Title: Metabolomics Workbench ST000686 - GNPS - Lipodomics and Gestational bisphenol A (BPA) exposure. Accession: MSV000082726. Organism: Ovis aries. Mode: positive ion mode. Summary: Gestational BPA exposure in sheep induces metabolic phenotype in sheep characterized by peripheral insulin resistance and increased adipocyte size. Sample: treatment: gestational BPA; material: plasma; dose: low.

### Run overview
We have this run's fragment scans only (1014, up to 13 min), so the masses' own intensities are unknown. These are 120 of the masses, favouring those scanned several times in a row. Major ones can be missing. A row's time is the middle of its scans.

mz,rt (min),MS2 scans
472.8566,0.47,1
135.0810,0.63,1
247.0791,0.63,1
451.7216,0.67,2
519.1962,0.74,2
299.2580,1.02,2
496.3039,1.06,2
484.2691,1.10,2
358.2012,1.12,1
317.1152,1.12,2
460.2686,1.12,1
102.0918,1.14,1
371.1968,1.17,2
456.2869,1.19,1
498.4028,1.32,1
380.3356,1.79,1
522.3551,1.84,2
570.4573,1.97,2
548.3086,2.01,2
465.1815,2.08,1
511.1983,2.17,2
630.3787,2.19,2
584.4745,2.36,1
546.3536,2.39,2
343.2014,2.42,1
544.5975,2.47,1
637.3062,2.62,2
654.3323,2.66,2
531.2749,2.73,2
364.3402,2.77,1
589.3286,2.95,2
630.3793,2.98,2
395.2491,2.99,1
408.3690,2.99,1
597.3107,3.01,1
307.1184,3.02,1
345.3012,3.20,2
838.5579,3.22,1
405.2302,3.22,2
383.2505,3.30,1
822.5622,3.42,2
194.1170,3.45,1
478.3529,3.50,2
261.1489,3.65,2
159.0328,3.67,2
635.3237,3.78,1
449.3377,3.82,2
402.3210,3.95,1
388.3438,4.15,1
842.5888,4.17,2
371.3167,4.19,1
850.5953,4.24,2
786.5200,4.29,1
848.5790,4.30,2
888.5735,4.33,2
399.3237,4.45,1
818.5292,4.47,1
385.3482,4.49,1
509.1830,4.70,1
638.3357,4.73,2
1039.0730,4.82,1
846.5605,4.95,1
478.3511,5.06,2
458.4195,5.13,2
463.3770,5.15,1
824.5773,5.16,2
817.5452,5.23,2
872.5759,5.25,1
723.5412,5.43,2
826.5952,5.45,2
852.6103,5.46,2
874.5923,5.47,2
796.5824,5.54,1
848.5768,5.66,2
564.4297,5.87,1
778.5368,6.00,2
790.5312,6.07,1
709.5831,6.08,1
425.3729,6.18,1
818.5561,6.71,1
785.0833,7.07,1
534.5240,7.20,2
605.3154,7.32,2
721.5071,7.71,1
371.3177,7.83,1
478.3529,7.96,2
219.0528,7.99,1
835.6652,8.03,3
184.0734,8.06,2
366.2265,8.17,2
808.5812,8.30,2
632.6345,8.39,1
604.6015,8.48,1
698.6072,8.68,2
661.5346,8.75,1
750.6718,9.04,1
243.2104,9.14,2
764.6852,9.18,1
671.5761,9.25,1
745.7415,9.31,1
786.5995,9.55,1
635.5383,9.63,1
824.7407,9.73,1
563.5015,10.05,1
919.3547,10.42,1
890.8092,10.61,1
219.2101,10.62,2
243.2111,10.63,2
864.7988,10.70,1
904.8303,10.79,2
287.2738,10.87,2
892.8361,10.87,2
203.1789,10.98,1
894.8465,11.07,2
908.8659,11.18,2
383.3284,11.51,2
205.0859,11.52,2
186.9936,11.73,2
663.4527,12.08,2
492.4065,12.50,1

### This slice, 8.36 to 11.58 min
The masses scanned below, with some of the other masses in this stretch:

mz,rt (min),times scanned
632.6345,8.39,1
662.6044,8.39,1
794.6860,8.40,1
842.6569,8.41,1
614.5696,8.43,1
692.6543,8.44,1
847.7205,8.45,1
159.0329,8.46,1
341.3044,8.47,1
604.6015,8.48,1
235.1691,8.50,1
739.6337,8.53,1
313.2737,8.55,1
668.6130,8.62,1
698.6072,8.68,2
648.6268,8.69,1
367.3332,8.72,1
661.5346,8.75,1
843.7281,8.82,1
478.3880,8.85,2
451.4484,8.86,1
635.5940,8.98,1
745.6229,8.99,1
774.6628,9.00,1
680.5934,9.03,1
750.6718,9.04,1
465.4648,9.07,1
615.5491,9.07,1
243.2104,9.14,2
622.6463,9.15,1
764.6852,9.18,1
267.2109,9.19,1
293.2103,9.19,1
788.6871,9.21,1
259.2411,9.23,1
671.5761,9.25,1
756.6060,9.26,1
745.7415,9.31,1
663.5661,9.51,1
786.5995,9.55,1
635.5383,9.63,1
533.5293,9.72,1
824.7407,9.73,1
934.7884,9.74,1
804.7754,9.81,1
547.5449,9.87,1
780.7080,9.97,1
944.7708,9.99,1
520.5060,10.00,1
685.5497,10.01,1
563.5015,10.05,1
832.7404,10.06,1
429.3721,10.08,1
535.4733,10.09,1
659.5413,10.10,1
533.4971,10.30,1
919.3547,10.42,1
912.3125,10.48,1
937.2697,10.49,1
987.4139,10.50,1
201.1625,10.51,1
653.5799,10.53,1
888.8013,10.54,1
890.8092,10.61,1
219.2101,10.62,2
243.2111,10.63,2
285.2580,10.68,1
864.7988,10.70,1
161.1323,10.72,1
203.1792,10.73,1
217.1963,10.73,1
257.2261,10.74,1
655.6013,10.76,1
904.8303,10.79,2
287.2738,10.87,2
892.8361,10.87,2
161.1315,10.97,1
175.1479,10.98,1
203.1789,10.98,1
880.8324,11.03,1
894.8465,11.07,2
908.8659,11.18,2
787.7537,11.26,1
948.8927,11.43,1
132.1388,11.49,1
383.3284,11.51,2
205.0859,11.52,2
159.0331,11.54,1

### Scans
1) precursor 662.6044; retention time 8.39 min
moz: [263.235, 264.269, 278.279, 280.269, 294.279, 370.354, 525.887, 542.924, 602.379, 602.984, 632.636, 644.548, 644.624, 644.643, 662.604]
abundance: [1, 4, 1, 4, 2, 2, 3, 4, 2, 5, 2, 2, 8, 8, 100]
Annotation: Best ion formula, uncertain: C40H81NNaO4+. Another ion of the same compound would help confirm this.

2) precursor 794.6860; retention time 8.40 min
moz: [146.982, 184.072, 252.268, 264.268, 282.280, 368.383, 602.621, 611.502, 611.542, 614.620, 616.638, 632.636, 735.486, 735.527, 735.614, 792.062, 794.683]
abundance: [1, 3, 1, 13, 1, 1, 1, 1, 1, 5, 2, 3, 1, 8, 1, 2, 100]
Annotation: C48H92NO7+; most likely C48H93NO8 as [M+H-H2O]+. No structure assigned. Confidence 0.97. Likely class: Sphingolipids.
Peak formulas, by exact mass: 252.268: C17H34N+; 264.268: C18H34N+; 282.280: C18H36NO+; 602.621: C41H80NO+ loss of C7H12O6; 614.620: C42H80NO+ loss of C6H12O6; 616.638: C42H82NO+ loss of C6H10O6; 632.636: C42H82NO2+ loss of C6H10O5; 735.614: C45H83O7+ loss of C3H9N; 794.683: precursor

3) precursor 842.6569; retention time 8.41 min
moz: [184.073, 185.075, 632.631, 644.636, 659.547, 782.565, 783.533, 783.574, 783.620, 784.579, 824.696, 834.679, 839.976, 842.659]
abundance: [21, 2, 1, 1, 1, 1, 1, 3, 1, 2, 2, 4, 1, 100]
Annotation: Tentatively the lipid PC 40:2 (C48H92NO8P, [M+H]+). A better scan would help confirm this. Confidence 0.50.
Peak formulas, by exact mass: 184.073: C5H15NO4P+; 783.620: C46H88O7P+ loss of C2H5NO; 784.579: C44H83NO8P+ loss of C4H10; 842.659: precursor

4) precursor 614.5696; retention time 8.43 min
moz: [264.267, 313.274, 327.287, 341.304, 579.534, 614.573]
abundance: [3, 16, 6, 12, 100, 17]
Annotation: Tentative: DG 34:0 (C37H72O5, [M+NH4]+). Belongs to diacylglycerol.
Peak formulas, by exact mass: 313.274: C19H37O3+; 341.304: C21H41O3+; 579.534: C37H71O4+ loss of H2O + NH3; 614.573: precursor

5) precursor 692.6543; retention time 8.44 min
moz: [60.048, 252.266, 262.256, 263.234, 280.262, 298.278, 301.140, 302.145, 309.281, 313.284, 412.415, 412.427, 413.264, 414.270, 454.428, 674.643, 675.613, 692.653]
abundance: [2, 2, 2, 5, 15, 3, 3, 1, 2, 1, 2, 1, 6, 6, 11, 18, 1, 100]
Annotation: Likely the lipid Cer 44:2;O3 (C44H85NO4, [M+H]+). Confidence 0.88.
Peak formulas, by exact mass: 252.266: C17H34N+; 280.262: C18H34NO+; 309.281: C20H37O2+; 412.415: C26H54NO2+; 454.428: C28H56NO3+; 674.643: C44H84NO3+ loss of H2O; 692.653: precursor

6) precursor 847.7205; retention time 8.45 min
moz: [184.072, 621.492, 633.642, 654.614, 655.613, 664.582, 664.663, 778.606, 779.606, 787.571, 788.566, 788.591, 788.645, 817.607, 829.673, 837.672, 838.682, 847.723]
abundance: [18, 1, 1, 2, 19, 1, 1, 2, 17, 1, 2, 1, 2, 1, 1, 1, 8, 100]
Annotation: Likely the lipid SM 43:0;O3 (C48H99N2O7P, [M+H]+). A better scan would help confirm this. Confidence 0.73.
Peak formulas, by exact mass: 184.072: C5H15NO4P+; 621.492: C33H70N2O6P+; 655.613: C41H84O3P+ loss of C7H16N2O4; 847.723: precursor

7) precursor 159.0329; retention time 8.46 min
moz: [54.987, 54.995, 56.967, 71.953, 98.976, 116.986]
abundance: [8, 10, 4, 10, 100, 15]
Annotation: Likely inorganic or metal-containing ion. Confidence 0.80.

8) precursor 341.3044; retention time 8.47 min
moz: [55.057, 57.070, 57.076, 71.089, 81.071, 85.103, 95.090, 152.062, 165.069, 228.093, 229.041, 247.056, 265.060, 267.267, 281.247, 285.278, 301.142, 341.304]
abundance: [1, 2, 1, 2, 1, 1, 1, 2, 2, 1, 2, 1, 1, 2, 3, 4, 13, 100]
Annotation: Best ion formula, uncertain: C21H41O3+.

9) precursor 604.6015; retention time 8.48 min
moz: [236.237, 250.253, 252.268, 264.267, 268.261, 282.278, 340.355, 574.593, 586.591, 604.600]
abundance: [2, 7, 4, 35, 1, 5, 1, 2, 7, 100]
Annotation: Cer 18:1;O2/22:0, C40H79NO3, [M+H-H2O]+; ceramide by its class-specific fragments.
Peak formulas, by exact mass: 236.237: C16H30N+; 250.253: C17H32N+; 252.268: C17H34N+; 264.267: C18H34N+; 282.278: C18H36NO+; 574.593: C39H76NO+ loss of CH2O; 586.591: C40H76NO+ loss of H2O; 604.600: precursor

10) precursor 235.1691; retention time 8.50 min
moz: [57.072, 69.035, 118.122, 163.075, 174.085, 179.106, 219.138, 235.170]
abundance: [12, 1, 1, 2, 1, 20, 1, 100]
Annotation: Tentatively 3,5-Ditert-butyl-4-hydroxybenzaldehyde, CC(C)(C)c1cc(C=O)cc(C(C)(C)C)c1O or a related isomer (C15H22O2, [M+H]+). Confidence 0.59.
Peak formulas, by exact mass: 163.075: C10H11O2+ loss of C5H12; 179.106: C11H15O2+ loss of C4H8; 219.138: C14H19O2+ loss of CH4; 235.170: precursor
Chance of each structure for C15H22O2 [M+H]+: 0.37 3,5-Ditert-butyl-4-hydroxybenzaldehyde, CC(C)(C)c1cc(C=O)cc(C(C)(C)C)c1O; 0.20 3,5-Di-tert-butylsalicylaldehyde, CC(C)(C)c1cc(C=O)c(O)c(C(C)(C)C)c1; 0.43 not listed

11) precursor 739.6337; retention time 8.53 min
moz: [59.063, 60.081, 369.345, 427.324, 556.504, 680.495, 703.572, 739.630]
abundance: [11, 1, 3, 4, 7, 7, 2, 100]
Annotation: Best ion formula, uncertain: C47H83N2O4+. Another ion of the same compound would help confirm this.

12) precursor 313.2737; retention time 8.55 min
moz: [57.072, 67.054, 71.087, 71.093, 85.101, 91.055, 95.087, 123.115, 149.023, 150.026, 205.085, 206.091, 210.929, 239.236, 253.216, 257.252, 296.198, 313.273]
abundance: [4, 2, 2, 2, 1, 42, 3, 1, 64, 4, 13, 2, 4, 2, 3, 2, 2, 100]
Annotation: The ion is C19H37O3+.

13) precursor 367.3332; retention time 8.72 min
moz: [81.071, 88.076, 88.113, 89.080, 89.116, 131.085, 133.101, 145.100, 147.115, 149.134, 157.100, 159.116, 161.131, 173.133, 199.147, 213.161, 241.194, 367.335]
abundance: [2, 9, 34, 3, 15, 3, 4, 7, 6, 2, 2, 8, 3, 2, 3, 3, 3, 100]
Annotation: Small ions: 149.134 C11H17+, 133.101 C10H13+, 131.085 C10H11+, 88.113 C5H14N+, 88.076 C4H10NO+, 81.071 C6H9+.

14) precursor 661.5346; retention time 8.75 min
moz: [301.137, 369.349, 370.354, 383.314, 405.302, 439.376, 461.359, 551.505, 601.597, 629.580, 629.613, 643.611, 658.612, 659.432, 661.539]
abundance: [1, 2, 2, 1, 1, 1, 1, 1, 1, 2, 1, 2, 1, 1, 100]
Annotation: Best ion formula, uncertain: C39H74NaO6+. A better scan would help confirm this.

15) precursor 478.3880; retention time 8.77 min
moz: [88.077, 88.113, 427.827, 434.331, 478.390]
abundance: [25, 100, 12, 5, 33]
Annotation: Best ion formula, uncertain: C29H52NO4+. Confidence 0.87.
Peak formulas, by exact mass: 88.077: C4H10NO+; 88.113: C5H14N+; 478.390: precursor

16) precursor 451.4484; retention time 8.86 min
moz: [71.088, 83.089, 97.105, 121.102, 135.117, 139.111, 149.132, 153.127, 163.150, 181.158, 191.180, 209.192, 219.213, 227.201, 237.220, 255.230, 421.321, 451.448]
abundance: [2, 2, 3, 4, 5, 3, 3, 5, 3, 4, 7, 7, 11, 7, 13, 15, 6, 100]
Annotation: Best ion formula, uncertain: C30H59O2+. Confidence 0.67.
Peak formulas, by exact mass: 121.102: C9H13+; 135.117: C10H15+; 139.111: C9H15O+; 149.132: C11H17+; 153.127: C10H17O+; 181.158: C12H21O+; 191.180: C14H23+; 209.192: C14H25O+; 227.201: C14H27O2+; 237.220: C16H29O+; 255.230: C16H31O2+ loss of C14H28; 451.448: precursor

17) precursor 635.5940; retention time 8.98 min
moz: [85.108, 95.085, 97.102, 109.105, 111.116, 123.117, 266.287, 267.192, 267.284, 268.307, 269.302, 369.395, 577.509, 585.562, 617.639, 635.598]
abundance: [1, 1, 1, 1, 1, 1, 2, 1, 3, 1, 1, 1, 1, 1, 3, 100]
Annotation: Small ions: 123.117 C9H15+, 111.116 C8H15+, 97.102 C7H13+.

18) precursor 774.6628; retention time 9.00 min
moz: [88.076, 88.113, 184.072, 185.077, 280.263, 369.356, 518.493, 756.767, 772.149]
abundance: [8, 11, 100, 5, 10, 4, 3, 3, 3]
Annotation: Small ions: 88.113 C5H14N+, 88.076 C4H10NO+.

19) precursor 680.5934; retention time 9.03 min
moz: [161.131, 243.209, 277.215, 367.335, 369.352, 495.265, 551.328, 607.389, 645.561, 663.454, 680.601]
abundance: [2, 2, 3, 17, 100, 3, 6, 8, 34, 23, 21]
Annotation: C45H78NO3+; most likely C45H74O3 as [M+NH4]+. No structure assigned. Confidence 0.99. Likely class: Steroids and steroid derivatives.
Peak formulas, by exact mass: 367.335: C27H43+; 369.352: C27H45+; 645.561: C45H73O2+ loss of H2O + NH3; 680.601: precursor

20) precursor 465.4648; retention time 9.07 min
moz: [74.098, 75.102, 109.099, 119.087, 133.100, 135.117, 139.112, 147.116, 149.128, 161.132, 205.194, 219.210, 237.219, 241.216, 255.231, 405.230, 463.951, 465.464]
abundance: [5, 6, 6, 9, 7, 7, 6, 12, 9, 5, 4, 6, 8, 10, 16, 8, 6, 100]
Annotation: Small ions: 135.117 C10H15+, 74.098 C4H12N+.

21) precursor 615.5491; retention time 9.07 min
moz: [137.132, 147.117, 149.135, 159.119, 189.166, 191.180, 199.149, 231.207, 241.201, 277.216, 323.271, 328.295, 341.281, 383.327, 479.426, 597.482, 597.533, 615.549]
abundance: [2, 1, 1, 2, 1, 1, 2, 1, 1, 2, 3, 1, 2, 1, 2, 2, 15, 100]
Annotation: Small ions: 147.117 C11H15+.

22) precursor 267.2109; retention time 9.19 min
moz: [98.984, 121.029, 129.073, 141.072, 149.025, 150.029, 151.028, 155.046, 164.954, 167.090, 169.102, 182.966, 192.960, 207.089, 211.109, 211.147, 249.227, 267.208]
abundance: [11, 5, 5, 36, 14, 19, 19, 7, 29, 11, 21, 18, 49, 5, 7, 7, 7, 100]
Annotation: Precursor loses C4H8 to 211.147.

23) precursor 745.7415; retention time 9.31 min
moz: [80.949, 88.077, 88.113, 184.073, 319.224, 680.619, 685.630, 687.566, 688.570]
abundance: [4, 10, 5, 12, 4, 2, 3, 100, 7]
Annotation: Small ions: 88.113 C5H14N+, 88.077 C4H10NO+.

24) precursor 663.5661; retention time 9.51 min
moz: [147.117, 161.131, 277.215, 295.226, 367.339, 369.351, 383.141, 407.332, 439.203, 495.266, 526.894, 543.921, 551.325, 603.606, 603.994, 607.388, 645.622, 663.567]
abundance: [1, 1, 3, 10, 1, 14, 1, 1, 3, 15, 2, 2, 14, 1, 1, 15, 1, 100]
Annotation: C45H75O3+; most likely C45H74O3 as [M+H]+. No structure assigned.

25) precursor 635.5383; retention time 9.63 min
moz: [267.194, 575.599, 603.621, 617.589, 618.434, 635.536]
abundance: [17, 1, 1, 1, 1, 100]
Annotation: Candidate ion formulas, none certain: C43H71O3+ 0.18; C36H76O6P+ 0.09.

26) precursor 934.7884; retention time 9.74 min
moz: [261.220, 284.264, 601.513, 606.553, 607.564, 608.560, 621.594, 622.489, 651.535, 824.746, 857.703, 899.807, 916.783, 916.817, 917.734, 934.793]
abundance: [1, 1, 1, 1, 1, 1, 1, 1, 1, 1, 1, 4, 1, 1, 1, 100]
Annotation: Best ion formula, uncertain: C60H104NO6+.

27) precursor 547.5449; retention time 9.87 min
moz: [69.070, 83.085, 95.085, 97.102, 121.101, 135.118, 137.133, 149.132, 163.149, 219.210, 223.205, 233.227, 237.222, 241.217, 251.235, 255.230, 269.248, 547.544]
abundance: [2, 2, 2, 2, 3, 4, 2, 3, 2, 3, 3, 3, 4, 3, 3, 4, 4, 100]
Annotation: Candidate ion formulas, none certain: C37H71O2+ 0.84. If C37H71O2+: peaks explained: 269.248 C17H33O2+, 255.230 C16H31O2+, 251.235 C17H31O+, 241.217 C15H29O2+, 237.222 C16H29O+, 233.227 C17H29+, 223.205 C15H27O+, 219.210 C16H27+, 163.149 C12H19+, 149.132 C11H17+, 137.133 C10H17+, 135.118 C10H15+, 121.101 C9H13+, 97.102 C7H13+, 95.085 C7H11+, 83.085 C6H11+, 69.070 C5H9+.

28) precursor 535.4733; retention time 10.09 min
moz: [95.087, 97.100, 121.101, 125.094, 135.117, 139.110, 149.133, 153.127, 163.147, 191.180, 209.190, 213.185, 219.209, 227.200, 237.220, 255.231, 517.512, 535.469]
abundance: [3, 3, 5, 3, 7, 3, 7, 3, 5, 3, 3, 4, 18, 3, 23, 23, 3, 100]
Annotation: Best ion formula, uncertain: C34H63O4+. Confidence 0.54.
Peak formulas, by exact mass: 97.100: C7H13+; 121.101: C9H13+; 135.117: C10H15+; 139.110: C9H15O+; 149.133: C11H17+; 153.127: C10H17O+; 163.147: C12H19+; 191.180: C14H23+; 209.190: C14H25O+; 213.185: C13H25O2+; 219.209: C16H27+; 227.200: C14H27O2+; 237.220: C16H29O+; 255.231: C16H31O2+; 535.469: precursor

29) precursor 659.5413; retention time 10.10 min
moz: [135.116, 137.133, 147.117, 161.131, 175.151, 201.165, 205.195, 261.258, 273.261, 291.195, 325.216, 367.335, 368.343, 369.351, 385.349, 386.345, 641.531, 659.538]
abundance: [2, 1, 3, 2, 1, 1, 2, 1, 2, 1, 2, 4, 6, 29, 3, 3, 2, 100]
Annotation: Best ion formula, uncertain: C45H71O3+. Confidence 0.59.
Peak formulas, by exact mass: 135.116: C10H15+; 137.133: C10H17+; 147.117: C11H15+; 201.165: C15H21+; 205.195: C15H25+; 261.258: C19H33+; 291.195: C18H27O3+; 325.216: C22H29O2+; 367.335: C27H43+; 369.351: C27H45+; 385.349: C27H45O+; 641.531: C45H69O2+ loss of H2O; 659.538: precursor
Chance of each structure for C45H70O3 [M+H]+: 0.40 C=CCCCCCCCCCOc1ccc(C(=O)OC2CCC3(C)C(=CCC4C3CCC3(C)C(C(C)CCCC(C)C)CCC43)C2)cc1; 0.03 C=C(C)C1CCC2(C(=O)OCC=C(C)CCC=C(C)CCC=C(C)C)CCC3(C)C(CCC4C5(C)CCC(=O)C(C)(C)C5CCC43C)C12; 0.57 not listed

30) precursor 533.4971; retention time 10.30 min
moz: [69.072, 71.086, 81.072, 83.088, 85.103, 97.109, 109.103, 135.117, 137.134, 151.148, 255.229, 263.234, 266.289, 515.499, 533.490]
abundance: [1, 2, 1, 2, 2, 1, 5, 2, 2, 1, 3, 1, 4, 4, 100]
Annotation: Small ions: 151.148 C11H19+, 135.117 C10H15+, 71.086 C5H11+.

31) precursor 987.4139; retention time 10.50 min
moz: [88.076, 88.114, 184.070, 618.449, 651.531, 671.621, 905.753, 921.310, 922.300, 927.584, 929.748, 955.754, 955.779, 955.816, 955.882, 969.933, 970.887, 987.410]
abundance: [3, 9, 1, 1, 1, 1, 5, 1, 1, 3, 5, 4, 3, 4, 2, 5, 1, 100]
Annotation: Small ions: 88.076 C4H10NO+.

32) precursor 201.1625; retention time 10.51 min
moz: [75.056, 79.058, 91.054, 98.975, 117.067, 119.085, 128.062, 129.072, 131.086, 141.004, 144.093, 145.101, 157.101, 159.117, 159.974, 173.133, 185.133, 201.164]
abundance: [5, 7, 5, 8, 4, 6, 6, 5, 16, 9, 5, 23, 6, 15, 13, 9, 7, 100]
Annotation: Small ions: 173.133 C13H17+, 159.117 C12H15+, 145.101 C11H13+, 131.086 C10H11+, 91.054 C7H7+, 75.056 C2H7N2O+.

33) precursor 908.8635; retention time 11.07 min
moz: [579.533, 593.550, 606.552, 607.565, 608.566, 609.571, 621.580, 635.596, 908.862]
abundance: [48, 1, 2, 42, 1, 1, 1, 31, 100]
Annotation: Best ion formula, uncertain: C57H112NO6+. What was isolated is the M+2 isotope of that ion. Confidence 0.50.

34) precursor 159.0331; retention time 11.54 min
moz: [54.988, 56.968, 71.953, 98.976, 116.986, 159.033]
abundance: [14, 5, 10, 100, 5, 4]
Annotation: Likely inorganic or metal-containing ion. Confidence 0.80.

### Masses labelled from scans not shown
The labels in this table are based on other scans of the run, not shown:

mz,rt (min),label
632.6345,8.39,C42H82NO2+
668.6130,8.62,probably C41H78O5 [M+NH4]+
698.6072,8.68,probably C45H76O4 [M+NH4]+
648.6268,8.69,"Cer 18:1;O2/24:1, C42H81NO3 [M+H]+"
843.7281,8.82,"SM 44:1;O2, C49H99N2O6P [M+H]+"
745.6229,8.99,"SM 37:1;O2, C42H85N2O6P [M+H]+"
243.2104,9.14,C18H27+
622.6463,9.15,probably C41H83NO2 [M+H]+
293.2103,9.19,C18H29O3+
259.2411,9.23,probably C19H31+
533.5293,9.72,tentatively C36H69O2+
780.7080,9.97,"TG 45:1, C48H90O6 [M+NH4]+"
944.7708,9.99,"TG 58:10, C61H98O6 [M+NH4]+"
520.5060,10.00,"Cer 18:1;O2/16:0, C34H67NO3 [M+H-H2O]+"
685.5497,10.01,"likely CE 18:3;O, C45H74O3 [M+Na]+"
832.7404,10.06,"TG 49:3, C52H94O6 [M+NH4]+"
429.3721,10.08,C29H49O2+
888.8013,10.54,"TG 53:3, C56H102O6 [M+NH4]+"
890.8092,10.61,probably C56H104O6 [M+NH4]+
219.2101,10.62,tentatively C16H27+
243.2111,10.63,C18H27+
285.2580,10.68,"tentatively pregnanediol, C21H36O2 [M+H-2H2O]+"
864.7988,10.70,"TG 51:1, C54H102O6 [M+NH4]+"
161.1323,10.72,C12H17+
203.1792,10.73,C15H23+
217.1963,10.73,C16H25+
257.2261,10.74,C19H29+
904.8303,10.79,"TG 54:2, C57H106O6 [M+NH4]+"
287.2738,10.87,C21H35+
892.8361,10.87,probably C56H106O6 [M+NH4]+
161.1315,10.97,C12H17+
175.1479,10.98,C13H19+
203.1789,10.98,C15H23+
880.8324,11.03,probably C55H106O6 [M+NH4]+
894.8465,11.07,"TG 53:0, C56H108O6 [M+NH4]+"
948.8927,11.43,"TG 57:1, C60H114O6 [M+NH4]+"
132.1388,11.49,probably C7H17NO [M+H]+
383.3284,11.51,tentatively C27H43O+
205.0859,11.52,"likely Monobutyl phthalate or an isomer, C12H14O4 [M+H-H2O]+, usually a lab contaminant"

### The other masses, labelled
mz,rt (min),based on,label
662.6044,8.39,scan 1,tentatively C40H81NNaO4+
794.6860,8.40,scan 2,probably C48H93NO8 [M+H-H2O]+
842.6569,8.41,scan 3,"tentatively PC 40:2, C48H92NO8P [M+H]+"
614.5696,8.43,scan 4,"tentatively DG 34:0 or an isomer, C37H72O5 [M+NH4]+"
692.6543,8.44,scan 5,"likely Cer 44:2;O3, C44H85NO4 [M+H]+"
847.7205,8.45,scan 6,"likely SM 43:0;O3, C48H99N2O7P [M+H]+"
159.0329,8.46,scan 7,probably an inorganic or metal-containing ion
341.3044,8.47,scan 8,tentatively C21H41O3+
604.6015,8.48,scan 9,"Cer 18:1;O2/22:0, C40H79NO3 [M+H-H2O]+"
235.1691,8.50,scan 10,"tentatively 3,5-Ditert-butyl-4-hydroxybenzaldehyde or an isomer, C15H22O2 [M+H]+, usually a lab contaminant"
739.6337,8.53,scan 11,tentatively C47H83N2O4+
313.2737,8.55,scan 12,probably C19H37O3+
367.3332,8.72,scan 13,no label
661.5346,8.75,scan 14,tentatively C39H74NaO6+
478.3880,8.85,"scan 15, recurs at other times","tentatively C29H52NO4+ (perhaps background, or a peak's tail)"
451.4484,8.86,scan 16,tentatively C30H59O2+
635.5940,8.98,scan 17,no label
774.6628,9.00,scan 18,no label
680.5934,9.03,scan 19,probably C45H74O3 [M+NH4]+
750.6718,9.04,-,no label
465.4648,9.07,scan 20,no label
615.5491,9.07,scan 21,no label
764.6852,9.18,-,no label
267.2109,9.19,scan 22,no label
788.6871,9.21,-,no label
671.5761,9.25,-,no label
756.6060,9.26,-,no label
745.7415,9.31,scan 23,no label
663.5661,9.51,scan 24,probably C45H74O3 [M+H]+
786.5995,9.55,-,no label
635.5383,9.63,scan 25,no label
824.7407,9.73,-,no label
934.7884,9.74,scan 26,tentatively C60H104NO6+
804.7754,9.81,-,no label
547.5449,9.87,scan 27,no label
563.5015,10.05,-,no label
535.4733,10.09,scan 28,tentatively C34H63O4+
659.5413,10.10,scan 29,tentatively C45H71O3+
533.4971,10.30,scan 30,no label
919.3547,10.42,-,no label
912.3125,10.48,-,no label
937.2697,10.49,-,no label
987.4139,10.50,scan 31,no label
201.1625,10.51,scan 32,no label
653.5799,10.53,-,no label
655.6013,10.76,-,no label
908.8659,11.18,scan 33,perhaps an isotope peak of C57H112NO6+
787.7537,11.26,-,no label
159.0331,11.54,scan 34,probably an inorganic or metal-containing ion